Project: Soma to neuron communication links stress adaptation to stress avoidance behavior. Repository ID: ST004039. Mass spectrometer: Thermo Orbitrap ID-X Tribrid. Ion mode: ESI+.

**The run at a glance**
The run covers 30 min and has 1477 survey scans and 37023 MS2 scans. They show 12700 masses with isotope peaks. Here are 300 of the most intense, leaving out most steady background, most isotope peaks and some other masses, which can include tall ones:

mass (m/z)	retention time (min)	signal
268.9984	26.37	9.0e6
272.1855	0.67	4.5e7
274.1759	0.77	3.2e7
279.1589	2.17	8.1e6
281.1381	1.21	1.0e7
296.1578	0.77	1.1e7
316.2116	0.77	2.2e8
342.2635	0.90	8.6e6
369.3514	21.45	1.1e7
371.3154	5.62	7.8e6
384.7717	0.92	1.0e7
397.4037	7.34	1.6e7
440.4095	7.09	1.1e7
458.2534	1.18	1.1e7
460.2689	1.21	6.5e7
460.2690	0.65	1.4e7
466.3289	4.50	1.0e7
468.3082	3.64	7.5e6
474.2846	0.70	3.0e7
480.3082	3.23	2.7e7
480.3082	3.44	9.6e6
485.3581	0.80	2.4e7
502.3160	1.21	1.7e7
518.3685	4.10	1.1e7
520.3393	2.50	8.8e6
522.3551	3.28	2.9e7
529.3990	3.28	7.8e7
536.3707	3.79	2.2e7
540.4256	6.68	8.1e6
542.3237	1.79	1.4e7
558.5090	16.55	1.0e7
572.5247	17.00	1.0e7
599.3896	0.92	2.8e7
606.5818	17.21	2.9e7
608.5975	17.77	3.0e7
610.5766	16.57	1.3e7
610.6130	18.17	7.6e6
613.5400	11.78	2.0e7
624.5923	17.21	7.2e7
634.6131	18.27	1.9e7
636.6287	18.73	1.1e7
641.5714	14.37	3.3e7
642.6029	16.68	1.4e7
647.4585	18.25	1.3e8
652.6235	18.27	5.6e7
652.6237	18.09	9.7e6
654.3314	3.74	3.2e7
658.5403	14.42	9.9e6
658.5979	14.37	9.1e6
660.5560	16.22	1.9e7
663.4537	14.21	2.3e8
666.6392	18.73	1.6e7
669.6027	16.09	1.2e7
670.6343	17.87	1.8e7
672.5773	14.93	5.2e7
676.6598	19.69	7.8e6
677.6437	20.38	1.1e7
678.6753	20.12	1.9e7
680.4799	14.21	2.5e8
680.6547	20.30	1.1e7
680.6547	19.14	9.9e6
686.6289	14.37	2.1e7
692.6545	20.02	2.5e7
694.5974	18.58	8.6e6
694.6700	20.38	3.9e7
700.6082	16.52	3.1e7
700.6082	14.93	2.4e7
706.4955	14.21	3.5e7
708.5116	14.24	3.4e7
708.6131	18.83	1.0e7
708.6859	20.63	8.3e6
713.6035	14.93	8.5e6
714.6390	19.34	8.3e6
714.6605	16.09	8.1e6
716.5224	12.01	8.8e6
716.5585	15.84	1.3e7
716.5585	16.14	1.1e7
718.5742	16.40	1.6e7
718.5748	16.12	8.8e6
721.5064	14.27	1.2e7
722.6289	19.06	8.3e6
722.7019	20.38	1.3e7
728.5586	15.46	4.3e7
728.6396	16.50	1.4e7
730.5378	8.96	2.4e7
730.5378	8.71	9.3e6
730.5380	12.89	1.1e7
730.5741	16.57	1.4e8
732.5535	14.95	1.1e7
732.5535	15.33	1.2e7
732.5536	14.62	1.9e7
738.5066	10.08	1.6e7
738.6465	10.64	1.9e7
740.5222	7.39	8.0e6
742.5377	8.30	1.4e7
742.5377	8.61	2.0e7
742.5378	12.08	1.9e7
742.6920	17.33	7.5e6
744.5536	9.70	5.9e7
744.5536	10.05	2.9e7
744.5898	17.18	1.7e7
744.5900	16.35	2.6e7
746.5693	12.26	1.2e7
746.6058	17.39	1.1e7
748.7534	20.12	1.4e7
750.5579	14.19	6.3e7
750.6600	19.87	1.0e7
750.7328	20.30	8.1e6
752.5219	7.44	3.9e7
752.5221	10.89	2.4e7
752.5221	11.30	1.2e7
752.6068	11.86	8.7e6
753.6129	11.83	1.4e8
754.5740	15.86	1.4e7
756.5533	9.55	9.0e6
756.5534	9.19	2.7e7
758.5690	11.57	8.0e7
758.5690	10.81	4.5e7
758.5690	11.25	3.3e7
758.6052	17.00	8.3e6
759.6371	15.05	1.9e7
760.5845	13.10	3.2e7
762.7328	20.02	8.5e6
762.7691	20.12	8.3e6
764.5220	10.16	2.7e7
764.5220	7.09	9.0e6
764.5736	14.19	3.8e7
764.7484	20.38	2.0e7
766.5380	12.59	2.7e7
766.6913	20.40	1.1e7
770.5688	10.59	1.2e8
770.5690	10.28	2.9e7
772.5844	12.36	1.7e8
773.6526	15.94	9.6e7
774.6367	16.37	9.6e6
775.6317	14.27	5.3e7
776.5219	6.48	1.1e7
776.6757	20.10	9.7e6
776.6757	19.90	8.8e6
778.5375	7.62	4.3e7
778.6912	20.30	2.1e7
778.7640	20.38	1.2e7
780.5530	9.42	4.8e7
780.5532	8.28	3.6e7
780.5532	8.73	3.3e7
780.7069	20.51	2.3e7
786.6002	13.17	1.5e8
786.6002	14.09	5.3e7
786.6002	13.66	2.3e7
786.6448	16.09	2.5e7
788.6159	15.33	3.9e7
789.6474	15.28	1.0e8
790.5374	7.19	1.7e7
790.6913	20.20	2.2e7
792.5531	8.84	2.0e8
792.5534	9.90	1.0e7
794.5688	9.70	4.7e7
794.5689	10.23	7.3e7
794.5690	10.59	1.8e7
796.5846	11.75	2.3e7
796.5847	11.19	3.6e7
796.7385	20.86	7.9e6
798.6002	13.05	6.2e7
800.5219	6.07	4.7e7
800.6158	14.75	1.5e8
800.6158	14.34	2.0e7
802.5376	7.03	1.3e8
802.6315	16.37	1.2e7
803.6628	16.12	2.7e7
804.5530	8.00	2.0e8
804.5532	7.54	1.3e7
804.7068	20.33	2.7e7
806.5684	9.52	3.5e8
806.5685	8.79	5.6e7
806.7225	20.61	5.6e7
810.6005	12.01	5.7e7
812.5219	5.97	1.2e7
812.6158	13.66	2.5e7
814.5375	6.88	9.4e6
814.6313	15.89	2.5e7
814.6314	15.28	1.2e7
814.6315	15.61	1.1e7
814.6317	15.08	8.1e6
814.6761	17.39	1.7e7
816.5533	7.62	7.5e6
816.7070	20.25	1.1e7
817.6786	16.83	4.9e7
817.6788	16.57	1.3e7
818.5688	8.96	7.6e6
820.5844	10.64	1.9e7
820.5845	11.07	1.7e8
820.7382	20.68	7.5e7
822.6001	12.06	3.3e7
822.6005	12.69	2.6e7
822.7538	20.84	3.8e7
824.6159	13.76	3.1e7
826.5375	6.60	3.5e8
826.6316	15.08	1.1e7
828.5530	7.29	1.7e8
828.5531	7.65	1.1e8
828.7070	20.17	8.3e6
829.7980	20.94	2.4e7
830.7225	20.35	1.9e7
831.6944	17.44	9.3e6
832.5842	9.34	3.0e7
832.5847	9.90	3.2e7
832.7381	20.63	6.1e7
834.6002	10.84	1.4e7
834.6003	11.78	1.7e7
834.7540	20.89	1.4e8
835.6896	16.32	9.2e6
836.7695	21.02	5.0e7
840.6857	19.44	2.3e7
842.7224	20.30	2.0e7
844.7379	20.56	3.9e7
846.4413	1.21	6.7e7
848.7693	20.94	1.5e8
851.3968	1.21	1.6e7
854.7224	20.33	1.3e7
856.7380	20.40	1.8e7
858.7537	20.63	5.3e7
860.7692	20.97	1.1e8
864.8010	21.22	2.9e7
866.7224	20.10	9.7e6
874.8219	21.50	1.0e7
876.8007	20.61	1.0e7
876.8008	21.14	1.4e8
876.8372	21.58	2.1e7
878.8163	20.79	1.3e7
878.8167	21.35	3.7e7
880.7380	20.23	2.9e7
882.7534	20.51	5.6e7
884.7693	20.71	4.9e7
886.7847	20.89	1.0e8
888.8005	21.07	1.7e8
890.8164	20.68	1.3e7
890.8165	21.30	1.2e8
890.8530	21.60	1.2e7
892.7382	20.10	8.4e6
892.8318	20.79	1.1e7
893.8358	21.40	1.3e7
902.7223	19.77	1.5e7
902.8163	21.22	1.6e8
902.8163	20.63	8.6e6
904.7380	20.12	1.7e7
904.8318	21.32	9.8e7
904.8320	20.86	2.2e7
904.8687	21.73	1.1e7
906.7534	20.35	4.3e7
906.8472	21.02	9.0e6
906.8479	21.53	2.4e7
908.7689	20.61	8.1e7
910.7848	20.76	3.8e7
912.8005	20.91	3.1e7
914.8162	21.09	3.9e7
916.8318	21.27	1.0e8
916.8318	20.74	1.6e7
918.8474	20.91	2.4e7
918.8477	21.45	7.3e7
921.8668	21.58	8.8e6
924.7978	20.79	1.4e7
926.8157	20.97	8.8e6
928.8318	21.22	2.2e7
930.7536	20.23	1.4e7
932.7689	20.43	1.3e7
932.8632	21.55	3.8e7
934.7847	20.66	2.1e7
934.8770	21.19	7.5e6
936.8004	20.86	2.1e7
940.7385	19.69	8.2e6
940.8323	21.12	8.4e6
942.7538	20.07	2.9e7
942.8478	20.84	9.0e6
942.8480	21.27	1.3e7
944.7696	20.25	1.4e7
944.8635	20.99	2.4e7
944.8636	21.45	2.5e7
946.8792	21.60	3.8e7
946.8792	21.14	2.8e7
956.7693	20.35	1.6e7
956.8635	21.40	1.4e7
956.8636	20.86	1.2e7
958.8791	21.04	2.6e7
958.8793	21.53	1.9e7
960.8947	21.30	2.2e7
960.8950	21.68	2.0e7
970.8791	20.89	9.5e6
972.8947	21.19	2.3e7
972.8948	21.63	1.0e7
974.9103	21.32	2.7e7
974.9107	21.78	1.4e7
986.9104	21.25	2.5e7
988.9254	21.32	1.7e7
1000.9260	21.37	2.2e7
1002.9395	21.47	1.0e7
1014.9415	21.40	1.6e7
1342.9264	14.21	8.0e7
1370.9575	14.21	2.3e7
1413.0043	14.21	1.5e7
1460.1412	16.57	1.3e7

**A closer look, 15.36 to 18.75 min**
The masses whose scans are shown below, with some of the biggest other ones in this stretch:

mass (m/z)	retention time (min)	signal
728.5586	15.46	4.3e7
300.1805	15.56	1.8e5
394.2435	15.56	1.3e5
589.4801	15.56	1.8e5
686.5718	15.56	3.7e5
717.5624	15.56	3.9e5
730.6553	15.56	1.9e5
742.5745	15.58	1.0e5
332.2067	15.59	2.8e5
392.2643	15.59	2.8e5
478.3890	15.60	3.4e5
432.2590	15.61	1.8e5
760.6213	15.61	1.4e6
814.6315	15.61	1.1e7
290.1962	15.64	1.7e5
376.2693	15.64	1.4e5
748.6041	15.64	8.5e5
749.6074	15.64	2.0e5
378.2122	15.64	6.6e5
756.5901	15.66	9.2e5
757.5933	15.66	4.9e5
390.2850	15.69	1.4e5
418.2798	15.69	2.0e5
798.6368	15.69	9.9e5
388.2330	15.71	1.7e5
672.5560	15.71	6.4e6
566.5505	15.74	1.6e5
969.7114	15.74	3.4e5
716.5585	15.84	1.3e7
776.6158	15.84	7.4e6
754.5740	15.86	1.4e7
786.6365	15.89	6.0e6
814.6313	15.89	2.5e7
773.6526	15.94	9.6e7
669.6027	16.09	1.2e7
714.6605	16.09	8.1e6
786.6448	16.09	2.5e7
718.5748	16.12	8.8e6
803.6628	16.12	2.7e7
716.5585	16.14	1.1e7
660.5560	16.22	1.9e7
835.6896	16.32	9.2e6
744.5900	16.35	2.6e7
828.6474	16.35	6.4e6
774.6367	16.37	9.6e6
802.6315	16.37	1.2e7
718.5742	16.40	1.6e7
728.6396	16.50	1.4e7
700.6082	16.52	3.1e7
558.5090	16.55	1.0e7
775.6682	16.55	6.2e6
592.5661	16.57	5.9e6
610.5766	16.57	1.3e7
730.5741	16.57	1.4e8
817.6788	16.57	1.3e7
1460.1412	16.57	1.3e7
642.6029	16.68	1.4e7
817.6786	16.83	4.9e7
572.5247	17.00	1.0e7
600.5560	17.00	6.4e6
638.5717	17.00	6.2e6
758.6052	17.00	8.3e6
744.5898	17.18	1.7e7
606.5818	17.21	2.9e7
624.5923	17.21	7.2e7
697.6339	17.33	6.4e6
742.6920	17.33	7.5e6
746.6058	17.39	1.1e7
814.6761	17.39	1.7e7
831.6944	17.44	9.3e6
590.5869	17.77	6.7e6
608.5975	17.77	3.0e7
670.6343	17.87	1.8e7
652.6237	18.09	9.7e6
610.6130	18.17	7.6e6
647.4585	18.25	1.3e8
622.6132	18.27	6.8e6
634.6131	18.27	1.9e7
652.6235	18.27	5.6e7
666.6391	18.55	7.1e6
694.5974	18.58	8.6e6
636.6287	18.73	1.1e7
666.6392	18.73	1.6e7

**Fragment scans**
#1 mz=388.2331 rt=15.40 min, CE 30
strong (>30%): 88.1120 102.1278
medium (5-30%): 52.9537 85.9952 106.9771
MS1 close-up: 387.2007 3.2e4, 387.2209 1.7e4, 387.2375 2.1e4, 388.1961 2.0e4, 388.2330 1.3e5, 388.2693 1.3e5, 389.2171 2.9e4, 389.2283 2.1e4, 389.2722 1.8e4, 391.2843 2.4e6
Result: Best ion formula, uncertain: C19H34NO7+. Another ion of the same compound would help confirm this. Estimated probability 0.51. The spectrum may be mixed.
Fragment ions: 88.1120 C5H14N+ | 102.1278 C6H16N+

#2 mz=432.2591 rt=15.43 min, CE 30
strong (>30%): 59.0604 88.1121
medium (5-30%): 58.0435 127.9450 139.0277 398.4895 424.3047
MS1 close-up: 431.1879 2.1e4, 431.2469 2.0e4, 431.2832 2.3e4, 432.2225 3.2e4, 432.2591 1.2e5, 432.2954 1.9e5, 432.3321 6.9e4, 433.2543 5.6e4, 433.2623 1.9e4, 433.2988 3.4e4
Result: By mass alone: 88.1121 C5H14N+, 59.0604 C2H7N2+. Formula: undetermined. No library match. The spectrum may be mixed.

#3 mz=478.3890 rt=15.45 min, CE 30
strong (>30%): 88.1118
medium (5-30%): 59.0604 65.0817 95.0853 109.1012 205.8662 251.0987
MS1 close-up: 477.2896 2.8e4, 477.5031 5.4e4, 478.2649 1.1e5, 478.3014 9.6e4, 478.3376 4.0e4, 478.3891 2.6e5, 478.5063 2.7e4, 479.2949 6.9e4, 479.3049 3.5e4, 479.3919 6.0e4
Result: Best ion formula, uncertain: C29H52NO4+. Estimated probability 0.76. The spectrum may be mixed.
Fragment ions: 88.1118 C5H14N+ | 95.0853 C7H11+ | 109.1012 C8H13+

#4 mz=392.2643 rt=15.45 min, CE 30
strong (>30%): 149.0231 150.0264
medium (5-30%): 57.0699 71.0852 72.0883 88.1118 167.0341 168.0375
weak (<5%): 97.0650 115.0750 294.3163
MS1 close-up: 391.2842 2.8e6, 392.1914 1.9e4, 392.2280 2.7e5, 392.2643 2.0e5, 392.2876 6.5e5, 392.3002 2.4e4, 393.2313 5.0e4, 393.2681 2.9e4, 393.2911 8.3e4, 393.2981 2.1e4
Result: Best ion formula, uncertain: C19H38NO7+. Another ion of the same compound would help confirm this. Estimated probability 0.75. The spectrum may be mixed.
Fragment ions: 57.0699 C4H9+ | 71.0852 C5H11+ | 88.1118 C5H14N+ | 97.0650 C6H9O+ | 115.0750 C6H11O2+ | 149.0231 C8H5O3+ | 167.0341 C8H7O4+

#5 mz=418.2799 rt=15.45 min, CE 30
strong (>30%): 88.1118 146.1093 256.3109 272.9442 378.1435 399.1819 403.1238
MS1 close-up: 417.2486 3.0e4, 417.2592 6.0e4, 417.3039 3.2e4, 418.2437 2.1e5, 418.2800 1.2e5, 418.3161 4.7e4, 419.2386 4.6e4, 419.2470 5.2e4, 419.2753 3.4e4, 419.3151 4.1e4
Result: Best ion formula, uncertain: C21H40NO7+. A better scan would help confirm this. Some main peaks are unassigned, so the spectrum may be mixed. The spectrum may be mixed.

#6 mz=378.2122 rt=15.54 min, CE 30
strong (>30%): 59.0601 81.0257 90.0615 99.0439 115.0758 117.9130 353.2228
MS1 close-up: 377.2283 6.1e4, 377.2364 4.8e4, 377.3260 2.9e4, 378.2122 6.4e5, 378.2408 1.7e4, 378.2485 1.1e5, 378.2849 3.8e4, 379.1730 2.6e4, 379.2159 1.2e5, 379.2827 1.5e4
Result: Ion formula C17H32NO8+; adduct and structure open. A better scan would help confirm this. Some main peaks are unassigned, so the spectrum may be mixed.

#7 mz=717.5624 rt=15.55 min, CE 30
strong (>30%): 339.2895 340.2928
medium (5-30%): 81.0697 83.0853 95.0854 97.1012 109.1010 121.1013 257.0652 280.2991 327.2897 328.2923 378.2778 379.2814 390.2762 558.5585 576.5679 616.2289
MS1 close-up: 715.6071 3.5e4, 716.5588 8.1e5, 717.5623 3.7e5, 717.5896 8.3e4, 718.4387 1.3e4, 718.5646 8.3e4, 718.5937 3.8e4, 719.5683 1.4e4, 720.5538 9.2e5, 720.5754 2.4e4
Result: Ion formula C40H79NO7P+; adduct and structure open. Estimated probability 0.96. Likely class: Glycerophospholipids. What was isolated is the M+1 isotope of that ion.

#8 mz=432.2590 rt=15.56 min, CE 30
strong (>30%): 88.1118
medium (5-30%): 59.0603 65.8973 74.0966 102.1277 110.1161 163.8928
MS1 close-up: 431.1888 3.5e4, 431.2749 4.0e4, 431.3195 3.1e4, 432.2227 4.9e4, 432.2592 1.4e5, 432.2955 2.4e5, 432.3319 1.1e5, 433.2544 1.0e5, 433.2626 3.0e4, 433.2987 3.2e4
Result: By mass alone: 102.1277 C6H16N+, 88.1118 C5H14N+, 74.0966 C4H12N+, 59.0603 C2H7N2+. Formula: undetermined. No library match. The spectrum may be mixed.

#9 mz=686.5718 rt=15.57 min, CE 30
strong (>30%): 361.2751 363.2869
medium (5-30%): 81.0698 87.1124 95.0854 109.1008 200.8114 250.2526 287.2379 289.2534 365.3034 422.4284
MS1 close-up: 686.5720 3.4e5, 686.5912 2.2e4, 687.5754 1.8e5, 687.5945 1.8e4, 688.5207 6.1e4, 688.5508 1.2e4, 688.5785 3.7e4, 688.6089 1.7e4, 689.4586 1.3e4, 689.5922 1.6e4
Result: Ion formula C43H76NO5+; adduct and structure open.

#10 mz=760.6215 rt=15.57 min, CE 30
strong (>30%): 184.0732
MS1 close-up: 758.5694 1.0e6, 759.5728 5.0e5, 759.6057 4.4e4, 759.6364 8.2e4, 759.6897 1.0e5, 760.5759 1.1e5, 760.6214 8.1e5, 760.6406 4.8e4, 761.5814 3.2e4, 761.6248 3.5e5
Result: Lipid: PC O-35:1 (C43H86NO7P, [M+H]+).
Fragment ions: 184.0732 C5H15NO4P+

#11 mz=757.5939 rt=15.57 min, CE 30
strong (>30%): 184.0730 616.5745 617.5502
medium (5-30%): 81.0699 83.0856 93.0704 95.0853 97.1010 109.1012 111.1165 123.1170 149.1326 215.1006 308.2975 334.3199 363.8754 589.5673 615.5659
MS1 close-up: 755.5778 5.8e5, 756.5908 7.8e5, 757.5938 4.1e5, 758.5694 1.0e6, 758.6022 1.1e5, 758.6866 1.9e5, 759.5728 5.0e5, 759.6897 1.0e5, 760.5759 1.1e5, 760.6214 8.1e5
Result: Best ion formula, uncertain: C43H83NO7P+. What was isolated is the M+1 isotope of that ion. Estimated probability 0.72.

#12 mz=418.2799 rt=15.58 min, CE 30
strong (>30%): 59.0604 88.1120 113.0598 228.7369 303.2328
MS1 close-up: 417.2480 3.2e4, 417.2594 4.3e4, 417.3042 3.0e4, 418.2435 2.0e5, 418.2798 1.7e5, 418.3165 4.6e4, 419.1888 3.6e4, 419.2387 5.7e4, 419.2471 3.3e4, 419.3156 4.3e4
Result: Best ion formula, uncertain: C21H40NO7+. A better scan would help confirm this. Estimated probability 0.83. The spectrum may be mixed.
Fragment ions: 88.1120 C5H14N+ | 113.0598 C6H9O2+

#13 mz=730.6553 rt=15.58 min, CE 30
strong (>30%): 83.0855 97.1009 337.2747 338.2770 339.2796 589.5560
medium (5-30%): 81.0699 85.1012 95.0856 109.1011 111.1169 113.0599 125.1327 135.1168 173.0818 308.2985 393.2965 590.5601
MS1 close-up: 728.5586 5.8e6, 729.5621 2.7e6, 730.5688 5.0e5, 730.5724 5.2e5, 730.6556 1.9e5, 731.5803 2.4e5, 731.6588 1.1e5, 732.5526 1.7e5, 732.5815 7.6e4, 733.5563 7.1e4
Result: By mass alone: 173.0818 C9H9N4+, 135.1168 C10H15+, 125.1327 C9H17+, 113.0599 C6H9O2+, 111.1169 C8H15+, 109.1011 C8H13+, 97.1009 C7H13+, 95.0856 C7H11+, 85.1012 C6H13+, 83.0855 C6H11+, 81.0699 C6H9+. Formula: undetermined. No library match. The spectrum may be mixed.

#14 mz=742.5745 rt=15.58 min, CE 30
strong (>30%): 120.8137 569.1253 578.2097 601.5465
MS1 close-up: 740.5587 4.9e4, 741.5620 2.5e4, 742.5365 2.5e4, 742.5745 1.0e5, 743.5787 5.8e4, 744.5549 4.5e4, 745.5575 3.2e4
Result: Best ion formula, uncertain: C42H81NO7P+. Some main peaks are unassigned, so the spectrum may be mixed.

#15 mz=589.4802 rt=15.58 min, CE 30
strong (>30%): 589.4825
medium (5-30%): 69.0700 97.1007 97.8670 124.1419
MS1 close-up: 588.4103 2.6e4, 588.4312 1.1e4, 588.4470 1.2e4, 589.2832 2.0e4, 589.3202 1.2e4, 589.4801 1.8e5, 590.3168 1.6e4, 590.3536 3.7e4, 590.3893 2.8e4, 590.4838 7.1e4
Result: Best ion formula, uncertain: C35H66NaO5+.
Fragment ions: 69.0700 C5H9+ | 97.1007 C7H13+ | 589.4825 C35H66NaO5+ (precursor)

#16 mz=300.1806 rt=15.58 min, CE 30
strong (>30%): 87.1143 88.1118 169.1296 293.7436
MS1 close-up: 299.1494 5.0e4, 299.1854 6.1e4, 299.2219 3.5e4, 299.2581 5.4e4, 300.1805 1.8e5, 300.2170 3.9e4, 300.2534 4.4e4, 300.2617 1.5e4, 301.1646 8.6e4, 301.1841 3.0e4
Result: Best ion formula, uncertain: C15H26NO5+. A better scan would help confirm this.

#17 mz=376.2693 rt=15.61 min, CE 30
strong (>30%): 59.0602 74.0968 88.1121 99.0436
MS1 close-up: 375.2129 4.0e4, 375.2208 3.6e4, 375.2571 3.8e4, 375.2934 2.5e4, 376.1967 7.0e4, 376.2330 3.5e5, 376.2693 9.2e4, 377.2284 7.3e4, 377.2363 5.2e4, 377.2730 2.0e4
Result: Best ion formula, uncertain: C19H38NO6+. A better scan would help confirm this. Estimated probability 0.90. The spectrum may be mixed.
Fragment ions: 74.0968 C4H12N+ | 88.1121 C5H14N+ | 99.0436 C5H7O2+

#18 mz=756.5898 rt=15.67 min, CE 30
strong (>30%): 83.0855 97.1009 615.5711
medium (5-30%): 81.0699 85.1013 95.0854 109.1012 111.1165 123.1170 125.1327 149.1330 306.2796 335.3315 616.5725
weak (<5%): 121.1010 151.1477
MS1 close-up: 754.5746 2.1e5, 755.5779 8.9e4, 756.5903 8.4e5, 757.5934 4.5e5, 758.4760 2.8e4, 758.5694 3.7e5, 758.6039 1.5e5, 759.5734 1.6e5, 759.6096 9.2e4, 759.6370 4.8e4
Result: Ion formula C43H83NO7P+; adduct and structure open. Estimated probability 0.97. Likely class: Glycerophospholipids.
Fragment ions: 81.0699 C6H9+ | 83.0855 C6H11+ | 85.1013 C6H13+ | 95.0854 C7H11+ | 97.1009 C7H13+ | 109.1012 C8H13+ | 111.1165 C8H15+ | 121.1010 C9H13+ | 123.1170 C9H15+ | 125.1327 C9H17+ | 149.1330 C11H17+ | 151.1477 C11H19+ | 615.5711 C41H75O3+ loss of C2H8NO4P

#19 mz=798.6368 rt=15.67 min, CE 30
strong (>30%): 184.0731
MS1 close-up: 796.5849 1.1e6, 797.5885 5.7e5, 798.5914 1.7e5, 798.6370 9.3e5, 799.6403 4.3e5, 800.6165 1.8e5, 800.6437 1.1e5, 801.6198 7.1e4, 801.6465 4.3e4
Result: ether phosphatidylcholine; PC O-38:3; C46H88NO7P; [M+H]+.
Fragment ions: 184.0731 C5H15NO4P+

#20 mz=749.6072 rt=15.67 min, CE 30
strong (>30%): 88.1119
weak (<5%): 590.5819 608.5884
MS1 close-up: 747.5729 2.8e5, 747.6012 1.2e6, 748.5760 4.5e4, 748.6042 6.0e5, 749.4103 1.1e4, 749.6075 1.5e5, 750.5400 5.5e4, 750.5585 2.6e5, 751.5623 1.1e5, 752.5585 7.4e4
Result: Probably PE-Cer 39:1;O3, C41H83N2O7P, as [M+H]+. What was isolated is the M+2 isotope of that ion. Estimated probability 0.85.

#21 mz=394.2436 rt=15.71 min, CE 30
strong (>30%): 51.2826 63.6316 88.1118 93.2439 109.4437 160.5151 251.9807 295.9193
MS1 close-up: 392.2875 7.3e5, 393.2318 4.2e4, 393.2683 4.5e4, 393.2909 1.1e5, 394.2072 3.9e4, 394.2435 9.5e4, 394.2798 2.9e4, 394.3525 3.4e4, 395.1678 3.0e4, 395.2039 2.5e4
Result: Best ion formula, uncertain: C18H36NO8+. Another ion of the same compound would help confirm this. Some main peaks are unassigned, so the spectrum may be mixed. The spectrum may be mixed.

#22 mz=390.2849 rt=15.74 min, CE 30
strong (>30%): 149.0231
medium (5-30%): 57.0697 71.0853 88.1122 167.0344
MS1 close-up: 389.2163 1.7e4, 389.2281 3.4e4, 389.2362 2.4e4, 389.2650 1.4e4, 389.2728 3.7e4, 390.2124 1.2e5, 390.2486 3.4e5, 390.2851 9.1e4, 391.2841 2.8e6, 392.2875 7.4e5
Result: Best ion formula, uncertain: C20H40NO6+. Another ion of the same compound would help confirm this. Estimated probability 0.81. The spectrum may be mixed.
Fragment ions: 57.0697 C4H9+ | 71.0853 C5H11+ | 88.1122 C5H14N+ | 149.0231 C8H5O3+ | 167.0344 C8H7O4+

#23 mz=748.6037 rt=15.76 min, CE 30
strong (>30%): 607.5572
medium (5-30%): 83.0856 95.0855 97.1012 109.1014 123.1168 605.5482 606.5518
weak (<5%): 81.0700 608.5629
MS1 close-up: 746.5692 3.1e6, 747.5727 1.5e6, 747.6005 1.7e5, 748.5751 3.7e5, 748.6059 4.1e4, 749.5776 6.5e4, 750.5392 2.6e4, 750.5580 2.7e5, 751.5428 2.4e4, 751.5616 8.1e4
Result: Probably PE-Cer 39:1;O3, C41H83N2O7P, as [M+H]+. What was isolated is the M+1 isotope of that ion. Estimated probability 0.88. The spectrum may be mixed.

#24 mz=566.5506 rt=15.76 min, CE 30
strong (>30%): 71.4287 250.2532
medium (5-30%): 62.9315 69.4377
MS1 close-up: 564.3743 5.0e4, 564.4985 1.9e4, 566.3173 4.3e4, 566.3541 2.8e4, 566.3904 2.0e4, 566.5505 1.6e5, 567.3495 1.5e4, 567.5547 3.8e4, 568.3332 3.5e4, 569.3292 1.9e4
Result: Tentatively the lipid Cer 36:1;O2 (C36H71NO3, [M+H]+). A better scan would help confirm this. Estimated probability 0.67.
Fragment ions: 250.2532 C17H32N+

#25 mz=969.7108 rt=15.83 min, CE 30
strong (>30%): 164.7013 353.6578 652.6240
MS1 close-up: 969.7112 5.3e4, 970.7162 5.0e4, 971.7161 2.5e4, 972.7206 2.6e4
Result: Ion formula C50H102N2O13P+; adduct and structure open. A better scan would help confirm this. Some main peaks are unassigned, so the spectrum may be mixed.

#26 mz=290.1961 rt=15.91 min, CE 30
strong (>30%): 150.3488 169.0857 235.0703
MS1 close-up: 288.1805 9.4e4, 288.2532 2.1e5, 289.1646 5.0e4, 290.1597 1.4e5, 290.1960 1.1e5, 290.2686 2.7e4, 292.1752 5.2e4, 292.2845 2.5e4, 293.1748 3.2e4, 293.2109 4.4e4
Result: Best ion formula, uncertain: C14H28NO5+. A better scan would help confirm this. Some main peaks are unassigned, so the spectrum may be mixed. The spectrum may be mixed.

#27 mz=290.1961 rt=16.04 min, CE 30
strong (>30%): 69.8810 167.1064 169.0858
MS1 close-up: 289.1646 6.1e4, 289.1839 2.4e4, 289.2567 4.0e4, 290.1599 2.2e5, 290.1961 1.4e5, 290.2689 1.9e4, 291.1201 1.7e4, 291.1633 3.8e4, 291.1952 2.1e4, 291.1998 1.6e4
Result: Best ion formula, uncertain: C14H28NO5+. A better scan would help confirm this. Some main peaks are unassigned, so the spectrum may be mixed. The spectrum may be mixed.

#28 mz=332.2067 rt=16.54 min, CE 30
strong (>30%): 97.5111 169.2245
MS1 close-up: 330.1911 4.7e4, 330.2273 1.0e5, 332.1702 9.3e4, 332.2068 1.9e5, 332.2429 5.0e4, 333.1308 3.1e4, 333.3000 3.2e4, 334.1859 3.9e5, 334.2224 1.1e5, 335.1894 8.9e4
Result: Best ion formula, uncertain: C16H30NO6+. A better scan would help confirm this. Some main peaks are unassigned, so the spectrum may be mixed.

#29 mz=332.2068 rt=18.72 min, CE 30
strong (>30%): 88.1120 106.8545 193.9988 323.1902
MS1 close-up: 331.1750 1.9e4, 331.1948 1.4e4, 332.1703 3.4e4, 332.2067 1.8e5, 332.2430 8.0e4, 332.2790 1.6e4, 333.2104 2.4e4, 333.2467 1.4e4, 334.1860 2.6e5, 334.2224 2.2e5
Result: Best ion formula, uncertain: C16H30NO6+. Another ion of the same compound would help confirm this. Some main peaks are unassigned, so the spectrum may be mixed.

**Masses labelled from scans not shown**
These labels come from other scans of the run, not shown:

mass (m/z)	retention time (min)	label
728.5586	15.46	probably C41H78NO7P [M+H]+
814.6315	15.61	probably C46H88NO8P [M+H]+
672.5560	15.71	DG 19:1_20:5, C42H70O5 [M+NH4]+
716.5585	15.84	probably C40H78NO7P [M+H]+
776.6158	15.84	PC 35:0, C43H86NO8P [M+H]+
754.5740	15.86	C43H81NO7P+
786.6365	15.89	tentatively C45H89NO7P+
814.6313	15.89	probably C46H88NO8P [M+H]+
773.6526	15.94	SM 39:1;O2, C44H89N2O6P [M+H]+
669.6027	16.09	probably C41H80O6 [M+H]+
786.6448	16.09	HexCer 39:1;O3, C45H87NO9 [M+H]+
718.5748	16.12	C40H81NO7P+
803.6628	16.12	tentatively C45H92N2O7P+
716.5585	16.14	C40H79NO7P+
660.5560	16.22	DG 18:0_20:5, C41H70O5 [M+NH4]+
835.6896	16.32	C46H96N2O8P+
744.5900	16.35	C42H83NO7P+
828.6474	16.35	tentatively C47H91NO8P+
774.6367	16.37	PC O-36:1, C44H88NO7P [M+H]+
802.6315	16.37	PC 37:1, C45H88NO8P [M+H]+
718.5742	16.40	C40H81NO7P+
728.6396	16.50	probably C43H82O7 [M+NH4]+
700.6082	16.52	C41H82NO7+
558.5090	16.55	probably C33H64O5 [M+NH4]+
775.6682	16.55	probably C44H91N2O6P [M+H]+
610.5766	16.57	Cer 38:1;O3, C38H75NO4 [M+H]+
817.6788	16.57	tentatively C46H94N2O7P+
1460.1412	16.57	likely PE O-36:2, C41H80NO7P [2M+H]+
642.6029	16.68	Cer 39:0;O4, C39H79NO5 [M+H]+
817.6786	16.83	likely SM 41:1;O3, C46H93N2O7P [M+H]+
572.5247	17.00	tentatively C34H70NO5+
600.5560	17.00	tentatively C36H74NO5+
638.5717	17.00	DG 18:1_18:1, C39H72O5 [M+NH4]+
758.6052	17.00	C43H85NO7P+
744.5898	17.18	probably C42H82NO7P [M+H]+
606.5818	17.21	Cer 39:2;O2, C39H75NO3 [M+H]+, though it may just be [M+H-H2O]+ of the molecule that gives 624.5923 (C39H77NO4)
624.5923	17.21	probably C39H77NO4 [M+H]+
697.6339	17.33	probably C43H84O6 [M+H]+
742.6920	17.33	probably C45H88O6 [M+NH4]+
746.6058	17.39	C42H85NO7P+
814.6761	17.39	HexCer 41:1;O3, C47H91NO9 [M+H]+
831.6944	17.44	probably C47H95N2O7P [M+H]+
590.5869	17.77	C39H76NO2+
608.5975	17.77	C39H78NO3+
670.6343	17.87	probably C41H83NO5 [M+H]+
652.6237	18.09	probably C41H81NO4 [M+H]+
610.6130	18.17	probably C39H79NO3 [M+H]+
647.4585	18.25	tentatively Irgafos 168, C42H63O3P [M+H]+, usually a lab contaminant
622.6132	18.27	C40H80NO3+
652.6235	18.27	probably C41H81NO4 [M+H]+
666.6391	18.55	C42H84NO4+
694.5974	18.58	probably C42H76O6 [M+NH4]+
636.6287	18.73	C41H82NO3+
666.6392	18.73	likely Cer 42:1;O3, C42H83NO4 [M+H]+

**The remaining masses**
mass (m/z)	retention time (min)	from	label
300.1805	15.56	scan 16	tentatively C15H26NO5+
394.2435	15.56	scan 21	tentatively C18H36NO8+ (the spectrum may be mixed)
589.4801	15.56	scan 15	tentatively C35H66NaO5+
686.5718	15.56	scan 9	probably C43H76NO5+
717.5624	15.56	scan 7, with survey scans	probably an isotope peak of 716.5589
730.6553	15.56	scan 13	unlabelled
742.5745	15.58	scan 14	tentatively C42H81NO7P+ (the spectrum may be mixed)
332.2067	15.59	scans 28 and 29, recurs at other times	tentatively C16H30NO6+ (the spectrum may be mixed) (perhaps background, or a peak's tail)
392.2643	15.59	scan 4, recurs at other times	tentatively C19H38NO7+ (the spectrum may be mixed) (perhaps background, or a peak's tail)
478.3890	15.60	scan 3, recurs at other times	tentatively C29H52NO4+ (the spectrum may be mixed) (perhaps background, or a peak's tail)
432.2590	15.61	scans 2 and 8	unlabelled
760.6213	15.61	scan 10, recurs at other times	PC O-35:1, C43H86NO7P [M+H]+ (perhaps background, or a peak's tail)
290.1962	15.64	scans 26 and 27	tentatively C14H28NO5+ (the spectrum may be mixed)
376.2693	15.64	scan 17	tentatively C19H38NO6+ (the spectrum may be mixed)
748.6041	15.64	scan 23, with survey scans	probably an isotope peak of 747.6010
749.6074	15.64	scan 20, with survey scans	probably an isotope peak of 747.6010
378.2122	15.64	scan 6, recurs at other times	probably C17H32NO8+ (the spectrum may be mixed) (perhaps background, or a peak's tail)
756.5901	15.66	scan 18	C43H83NO7P+
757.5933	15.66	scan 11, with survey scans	probably an isotope peak of 756.5901
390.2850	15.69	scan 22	tentatively C20H40NO6+ (the spectrum may be mixed)
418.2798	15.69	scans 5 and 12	tentatively C21H40NO7+ (the spectrum may be mixed)
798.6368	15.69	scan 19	PC O-38:3, C46H88NO7P [M+H]+
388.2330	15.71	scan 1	tentatively C19H34NO7+ (the spectrum may be mixed)
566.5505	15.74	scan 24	tentatively Cer 36:1;O2, C36H71NO3 [M+H]+
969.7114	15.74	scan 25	probably C50H102N2O13P+ (the spectrum may be mixed)
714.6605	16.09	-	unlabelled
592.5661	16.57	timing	probably [M+H-H2O]+ of the molecule that gives 610.5766 (Cer 38:1;O3)
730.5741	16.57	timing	probably [M+H]+ of the molecule that gives 1460.1412 (likely PE O-36:2)
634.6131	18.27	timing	probably [M+H-H2O]+ of the molecule that gives 652.6235 (C41H81NO4)

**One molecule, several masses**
- At 16.57 min, 2 masses probably come from one molecule, Cer 38:1;O3 (C38H75NO4): 610.5766 [M+H]+ and 592.5661 [M+H-H2O]+.
- At 16.57 min, 2 masses probably come from one molecule, likely PE O-36:2 (C41H80NO7P): 1460.1412 [2M+H]+ and 730.5741 [M+H]+.
- At 18.27 min, 2 masses probably come from one molecule, C41H81NO4: 652.6235 [M+H]+ and 634.6131 [M+H-H2O]+.